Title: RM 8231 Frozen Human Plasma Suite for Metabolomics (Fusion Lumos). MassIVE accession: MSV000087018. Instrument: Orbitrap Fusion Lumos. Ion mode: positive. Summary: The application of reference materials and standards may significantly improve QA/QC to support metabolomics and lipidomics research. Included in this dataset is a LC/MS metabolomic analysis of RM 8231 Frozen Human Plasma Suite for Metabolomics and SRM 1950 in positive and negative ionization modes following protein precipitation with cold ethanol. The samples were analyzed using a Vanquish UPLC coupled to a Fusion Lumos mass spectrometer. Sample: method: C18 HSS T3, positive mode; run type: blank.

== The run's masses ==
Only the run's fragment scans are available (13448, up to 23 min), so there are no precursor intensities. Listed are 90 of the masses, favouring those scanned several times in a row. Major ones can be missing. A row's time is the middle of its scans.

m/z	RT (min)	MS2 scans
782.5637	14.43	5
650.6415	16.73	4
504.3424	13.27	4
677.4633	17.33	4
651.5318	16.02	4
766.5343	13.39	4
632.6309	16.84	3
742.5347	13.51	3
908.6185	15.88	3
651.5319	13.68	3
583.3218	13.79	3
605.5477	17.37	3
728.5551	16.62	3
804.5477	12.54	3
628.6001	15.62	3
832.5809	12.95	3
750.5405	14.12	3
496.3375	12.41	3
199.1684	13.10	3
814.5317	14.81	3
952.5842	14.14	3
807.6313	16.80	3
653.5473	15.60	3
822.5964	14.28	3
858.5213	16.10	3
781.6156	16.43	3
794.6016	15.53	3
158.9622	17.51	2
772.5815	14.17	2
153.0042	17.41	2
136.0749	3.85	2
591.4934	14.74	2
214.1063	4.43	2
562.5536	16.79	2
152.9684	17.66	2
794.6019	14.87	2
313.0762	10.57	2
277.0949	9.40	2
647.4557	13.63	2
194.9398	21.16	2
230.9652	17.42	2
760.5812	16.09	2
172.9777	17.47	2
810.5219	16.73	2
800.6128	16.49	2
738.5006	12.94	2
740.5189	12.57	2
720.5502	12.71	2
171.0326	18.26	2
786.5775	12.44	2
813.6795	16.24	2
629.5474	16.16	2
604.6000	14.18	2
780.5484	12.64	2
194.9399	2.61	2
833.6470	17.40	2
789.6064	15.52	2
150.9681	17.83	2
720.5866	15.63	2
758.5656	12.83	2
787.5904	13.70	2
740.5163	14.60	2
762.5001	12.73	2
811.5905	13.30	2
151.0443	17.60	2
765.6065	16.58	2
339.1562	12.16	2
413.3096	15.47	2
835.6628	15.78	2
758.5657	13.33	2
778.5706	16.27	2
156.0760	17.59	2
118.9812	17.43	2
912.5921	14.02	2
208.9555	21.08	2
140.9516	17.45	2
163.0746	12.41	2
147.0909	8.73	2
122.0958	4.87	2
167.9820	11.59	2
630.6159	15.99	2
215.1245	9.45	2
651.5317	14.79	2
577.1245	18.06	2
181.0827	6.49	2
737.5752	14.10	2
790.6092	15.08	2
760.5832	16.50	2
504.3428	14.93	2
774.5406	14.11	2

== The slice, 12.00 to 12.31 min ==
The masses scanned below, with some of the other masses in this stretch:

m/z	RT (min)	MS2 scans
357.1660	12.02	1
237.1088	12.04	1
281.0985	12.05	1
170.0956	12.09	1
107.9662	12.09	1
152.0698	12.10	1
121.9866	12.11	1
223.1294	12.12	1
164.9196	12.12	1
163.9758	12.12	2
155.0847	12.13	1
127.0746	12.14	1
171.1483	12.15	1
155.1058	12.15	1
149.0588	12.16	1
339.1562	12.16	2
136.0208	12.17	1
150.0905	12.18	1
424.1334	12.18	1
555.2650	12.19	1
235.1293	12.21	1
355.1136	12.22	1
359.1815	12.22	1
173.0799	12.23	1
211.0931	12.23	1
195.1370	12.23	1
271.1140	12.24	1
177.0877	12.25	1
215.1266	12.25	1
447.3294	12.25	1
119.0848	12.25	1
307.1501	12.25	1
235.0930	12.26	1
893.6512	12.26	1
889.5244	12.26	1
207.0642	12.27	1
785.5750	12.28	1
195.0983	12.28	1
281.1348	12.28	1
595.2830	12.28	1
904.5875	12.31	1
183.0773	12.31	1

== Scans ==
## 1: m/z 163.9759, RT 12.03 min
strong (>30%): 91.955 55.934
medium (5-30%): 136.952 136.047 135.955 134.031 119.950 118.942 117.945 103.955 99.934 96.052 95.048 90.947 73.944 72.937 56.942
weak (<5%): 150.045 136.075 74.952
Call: Likely inorganic or metal-containing ion.

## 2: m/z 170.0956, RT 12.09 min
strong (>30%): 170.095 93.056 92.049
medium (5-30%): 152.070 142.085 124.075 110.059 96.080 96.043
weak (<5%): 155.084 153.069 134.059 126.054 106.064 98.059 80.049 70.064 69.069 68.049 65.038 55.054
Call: Ion formula C12H12N+; adduct and structure open. A better scan would help confirm this.
Peaks: 170.095 C12H12N+ (precursor); 153.069 C12H9+ (loss of NH3); 106.064 C7H8N+ (loss of C5H4); 93.056 C6H7N+•; 92.049 C6H6N+ (loss of C6H6); 80.049 C5H6N+ (loss of C7H6); 70.064 C4H8N+ (loss of C8H4); 68.049 C4H6N+ (loss of C8H6); 65.038 C5H5+ (loss of C7H7N); 55.054 C4H7+ (loss of C8H5N)

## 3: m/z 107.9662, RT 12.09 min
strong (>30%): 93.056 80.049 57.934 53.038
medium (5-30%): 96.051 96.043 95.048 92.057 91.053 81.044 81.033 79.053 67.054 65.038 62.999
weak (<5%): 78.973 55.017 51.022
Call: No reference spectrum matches. No formula scored well.

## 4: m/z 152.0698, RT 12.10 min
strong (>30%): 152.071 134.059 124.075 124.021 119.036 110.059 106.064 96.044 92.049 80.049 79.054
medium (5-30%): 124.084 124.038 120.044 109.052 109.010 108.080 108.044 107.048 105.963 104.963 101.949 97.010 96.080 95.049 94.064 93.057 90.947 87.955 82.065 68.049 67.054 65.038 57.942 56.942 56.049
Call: Ion C8H10NO2+, likely [M+H]+ of C8H9NO2; structure open.
Chance of each structure for C8H9NO2 [M+H]+: Acetaminophen, CC(=O)Nc1ccc(O)cc1 0.14; something else 0.86
Peaks: 152.071 C8H10NO2+ (precursor); 134.059 C8H8NO+ (loss of H2O); 124.075 C7H10NO+ (loss of CO); 124.038 C6H6NO2+ (loss of C2H4); 120.044 C7H6NO+ (loss of CH4O); 119.036 C7H5NO+•; 110.059 C6H8NO+ (loss of C2H2O); 109.052 C6H7NO+•; 108.080 C7H10N+ (loss of CO2); 108.044 C6H6NO+ (loss of C2H4O); 107.048 C7H7O+ (loss of CH3NO); 106.064 C7H8N+ (loss of CH2O2); 96.080 C6H10N+ (loss of C2O2); 96.044 C5H6NO+ (loss of C3H4O); 95.049 C6H7O+ (loss of C2H3NO); 94.064 C6H8N+ (loss of C2H2O2); 93.057 C6H7N+•; 92.049 C6H6N+ (loss of C2H4O2); 82.065 C5H8N+ (loss of C3H2O2); 80.049 C5H6N+ (loss of C3H4O2); 79.054 C6H7+ (loss of C2H3NO2); 68.049 C4H6N+ (loss of C4H4O2); 67.054 C5H7+ (loss of C3H3NO2); 65.038 C5H5+ (loss of C3H5NO2); 56.049 C3H6N+ (loss of C5H4O2)

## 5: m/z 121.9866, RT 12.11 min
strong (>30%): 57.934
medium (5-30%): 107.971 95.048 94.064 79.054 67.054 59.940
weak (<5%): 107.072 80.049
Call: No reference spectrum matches. No formula scored well.

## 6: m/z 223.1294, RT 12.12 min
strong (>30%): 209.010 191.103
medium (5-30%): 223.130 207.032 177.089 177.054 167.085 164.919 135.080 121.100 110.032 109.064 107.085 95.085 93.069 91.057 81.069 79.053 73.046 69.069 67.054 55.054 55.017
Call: Tentative composition C11H20NaO3+. The call may need more than this one scan.
Peaks: 223.130 C11H20NaO3+ (precursor); 191.103 C10H16NaO2+ (loss of CH4O); 135.080 C9H11O+; 121.100 C9H13+; 109.064 C7H9O+; 107.085 C8H11+; 95.085 C7H11+ (loss of C4H9NaO3); 93.069 C7H9+; 81.069 C6H9+ (loss of C5H11NaO3); 79.053 C6H7+; 69.069 C5H9+ (loss of C6H11NaO3); 67.054 C5H7+ (loss of C6H13NaO3); 55.054 C4H7+ (loss of C7H13NaO3); 55.017 C3H3O+ (loss of C8H17NaO2)

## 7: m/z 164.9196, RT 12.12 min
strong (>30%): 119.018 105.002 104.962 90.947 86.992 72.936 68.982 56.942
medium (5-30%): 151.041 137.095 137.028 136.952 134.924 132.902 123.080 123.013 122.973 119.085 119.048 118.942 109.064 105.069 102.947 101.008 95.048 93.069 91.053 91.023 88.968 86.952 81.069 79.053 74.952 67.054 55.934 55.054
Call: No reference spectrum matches. No formula scored well.

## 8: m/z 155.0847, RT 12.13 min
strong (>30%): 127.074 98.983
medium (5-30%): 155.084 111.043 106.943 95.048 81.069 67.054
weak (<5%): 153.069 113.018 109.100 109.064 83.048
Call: Tentative composition C12H11+. The call may need more than this one scan. Some main peaks are unassigned, so the spectrum may be mixed.

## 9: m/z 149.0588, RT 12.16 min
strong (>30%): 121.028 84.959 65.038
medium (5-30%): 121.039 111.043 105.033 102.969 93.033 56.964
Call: Tentative composition C9H9O2+.

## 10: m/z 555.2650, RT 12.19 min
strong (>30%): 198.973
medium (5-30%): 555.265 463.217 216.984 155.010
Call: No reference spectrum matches. Ranked ion formulas (unconfirmed): C28H40N2NaO8+, score 0.14.

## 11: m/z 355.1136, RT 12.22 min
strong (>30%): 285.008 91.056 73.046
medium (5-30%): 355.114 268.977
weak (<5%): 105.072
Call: Likely siloxane background ion.

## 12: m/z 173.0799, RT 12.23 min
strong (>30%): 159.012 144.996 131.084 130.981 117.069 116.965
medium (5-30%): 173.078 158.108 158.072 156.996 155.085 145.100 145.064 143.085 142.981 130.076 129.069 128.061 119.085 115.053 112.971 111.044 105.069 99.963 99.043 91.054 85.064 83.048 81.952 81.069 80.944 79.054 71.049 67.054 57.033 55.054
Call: Tentative composition C8H13O4+. Possibly formed in the source. Some main peaks are unassigned, so the spectrum may be mixed.

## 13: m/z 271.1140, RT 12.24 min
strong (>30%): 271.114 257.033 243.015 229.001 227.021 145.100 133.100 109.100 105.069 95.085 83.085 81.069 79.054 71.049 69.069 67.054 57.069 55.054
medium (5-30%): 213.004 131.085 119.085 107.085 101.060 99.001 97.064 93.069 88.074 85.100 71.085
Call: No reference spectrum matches. No formula scored well. Fragments with one fitting formula: 145.100 C11H13+, 133.100 C10H13+, 119.085 C9H11+, 109.100 C8H13+, 107.085 C8H11+, 105.069 C8H9+, 101.060 C5H9O2+, 97.064 C6H9O+, 95.085 C7H11+, 93.069 C7H9+, 88.074 C4H10NO+, 85.100 C6H13+, 83.085 C6H11+, 81.069 C6H9+, 79.054 C6H7+, 71.085 C5H11+, 71.049 C4H7O+, 69.069 C5H9+, 67.054 C5H7+, 57.069 C4H9+, 55.054 C4H7+.

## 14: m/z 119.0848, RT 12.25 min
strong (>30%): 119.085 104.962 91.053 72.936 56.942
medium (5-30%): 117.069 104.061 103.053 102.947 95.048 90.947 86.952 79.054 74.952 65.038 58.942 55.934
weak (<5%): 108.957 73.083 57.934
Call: Tentative composition C9H11+. Some main peaks are unassigned, so the spectrum may be mixed.

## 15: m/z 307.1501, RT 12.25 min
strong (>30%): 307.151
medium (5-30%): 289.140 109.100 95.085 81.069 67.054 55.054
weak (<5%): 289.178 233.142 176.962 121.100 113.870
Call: Tentative composition C15H24NaO5+.
Peaks: 307.151 C15H24NaO5+ (precursor); 289.140 C15H22NaO4+ (loss of H2O); 121.100 C9H13+ (loss of C6H11NaO5); 109.100 C8H13+ (loss of C7H11NaO5); 95.085 C7H11+; 81.069 C6H9+; 67.054 C5H7+; 55.054 C4H7+

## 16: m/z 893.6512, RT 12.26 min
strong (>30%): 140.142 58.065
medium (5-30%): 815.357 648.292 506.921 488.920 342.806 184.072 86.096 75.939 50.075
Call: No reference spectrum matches. No formula scored well. Fragments with one fitting formula: 140.142 C9H18N+, 86.096 C5H12N+, 58.065 C3H8N+.

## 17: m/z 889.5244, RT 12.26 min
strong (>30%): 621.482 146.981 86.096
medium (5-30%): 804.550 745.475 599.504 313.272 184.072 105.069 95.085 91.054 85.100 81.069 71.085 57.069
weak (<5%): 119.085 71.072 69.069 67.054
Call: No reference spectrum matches. No formula scored well. Fragments with one fitting formula: 105.069 C8H9+, 95.085 C7H11+, 91.054 C7H7+, 86.096 C5H12N+, 85.100 C6H13+, 81.069 C6H9+, 71.085 C5H11+, 57.069 C4H9+.

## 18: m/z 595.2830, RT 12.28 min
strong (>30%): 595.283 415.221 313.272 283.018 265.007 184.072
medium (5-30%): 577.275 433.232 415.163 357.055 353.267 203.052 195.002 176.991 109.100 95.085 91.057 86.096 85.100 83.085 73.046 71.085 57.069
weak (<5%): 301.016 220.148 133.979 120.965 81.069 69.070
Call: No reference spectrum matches. No formula scored well. Precursor loses C6H12O6 to 415.221. Fragments with one fitting formula: 109.100 C8H13+, 95.085 C7H11+, 86.096 C5H12N+, 85.100 C6H13+, 83.085 C6H11+, 71.085 C5H11+, 57.069 C4H9+.

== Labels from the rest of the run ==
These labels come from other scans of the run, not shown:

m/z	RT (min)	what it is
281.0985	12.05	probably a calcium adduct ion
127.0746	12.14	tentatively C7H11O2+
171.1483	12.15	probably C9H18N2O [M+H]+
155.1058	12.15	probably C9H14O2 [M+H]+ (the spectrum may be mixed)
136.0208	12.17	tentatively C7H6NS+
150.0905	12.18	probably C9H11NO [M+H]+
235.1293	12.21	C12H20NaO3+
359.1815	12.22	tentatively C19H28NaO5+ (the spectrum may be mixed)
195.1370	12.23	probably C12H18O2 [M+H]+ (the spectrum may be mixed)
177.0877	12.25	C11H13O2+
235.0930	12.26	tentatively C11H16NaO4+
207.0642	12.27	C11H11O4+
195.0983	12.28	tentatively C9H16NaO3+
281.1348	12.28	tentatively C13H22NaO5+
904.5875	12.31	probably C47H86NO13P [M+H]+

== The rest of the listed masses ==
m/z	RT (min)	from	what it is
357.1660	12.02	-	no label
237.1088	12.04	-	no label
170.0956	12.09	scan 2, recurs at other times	probably C12H12N+ (perhaps background, or a peak's tail)
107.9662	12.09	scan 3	no label
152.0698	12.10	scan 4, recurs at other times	probably C8H9NO2 [M+H]+ (perhaps background, or a peak's tail)
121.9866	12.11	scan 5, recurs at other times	no label (perhaps background, or a peak's tail)
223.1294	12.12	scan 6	tentatively C11H20NaO3+
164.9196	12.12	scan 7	no label
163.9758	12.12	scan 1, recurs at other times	probably an inorganic or metal-containing ion (perhaps background, or a peak's tail)
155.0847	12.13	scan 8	tentatively C12H11+ (the spectrum may be mixed)
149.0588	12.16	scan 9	tentatively C9H9O2+
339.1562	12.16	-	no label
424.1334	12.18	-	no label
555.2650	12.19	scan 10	no label
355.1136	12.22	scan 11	probably a siloxane background ion
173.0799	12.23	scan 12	tentatively C8H13O4+ (the spectrum may be mixed)
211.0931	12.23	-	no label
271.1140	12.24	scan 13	no label
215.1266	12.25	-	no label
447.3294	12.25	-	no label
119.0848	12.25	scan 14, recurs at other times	tentatively C9H11+ (the spectrum may be mixed) (perhaps background, or a peak's tail)
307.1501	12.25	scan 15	tentatively C15H24NaO5+
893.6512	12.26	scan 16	no label
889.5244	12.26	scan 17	no label
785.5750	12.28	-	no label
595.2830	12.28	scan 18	no label
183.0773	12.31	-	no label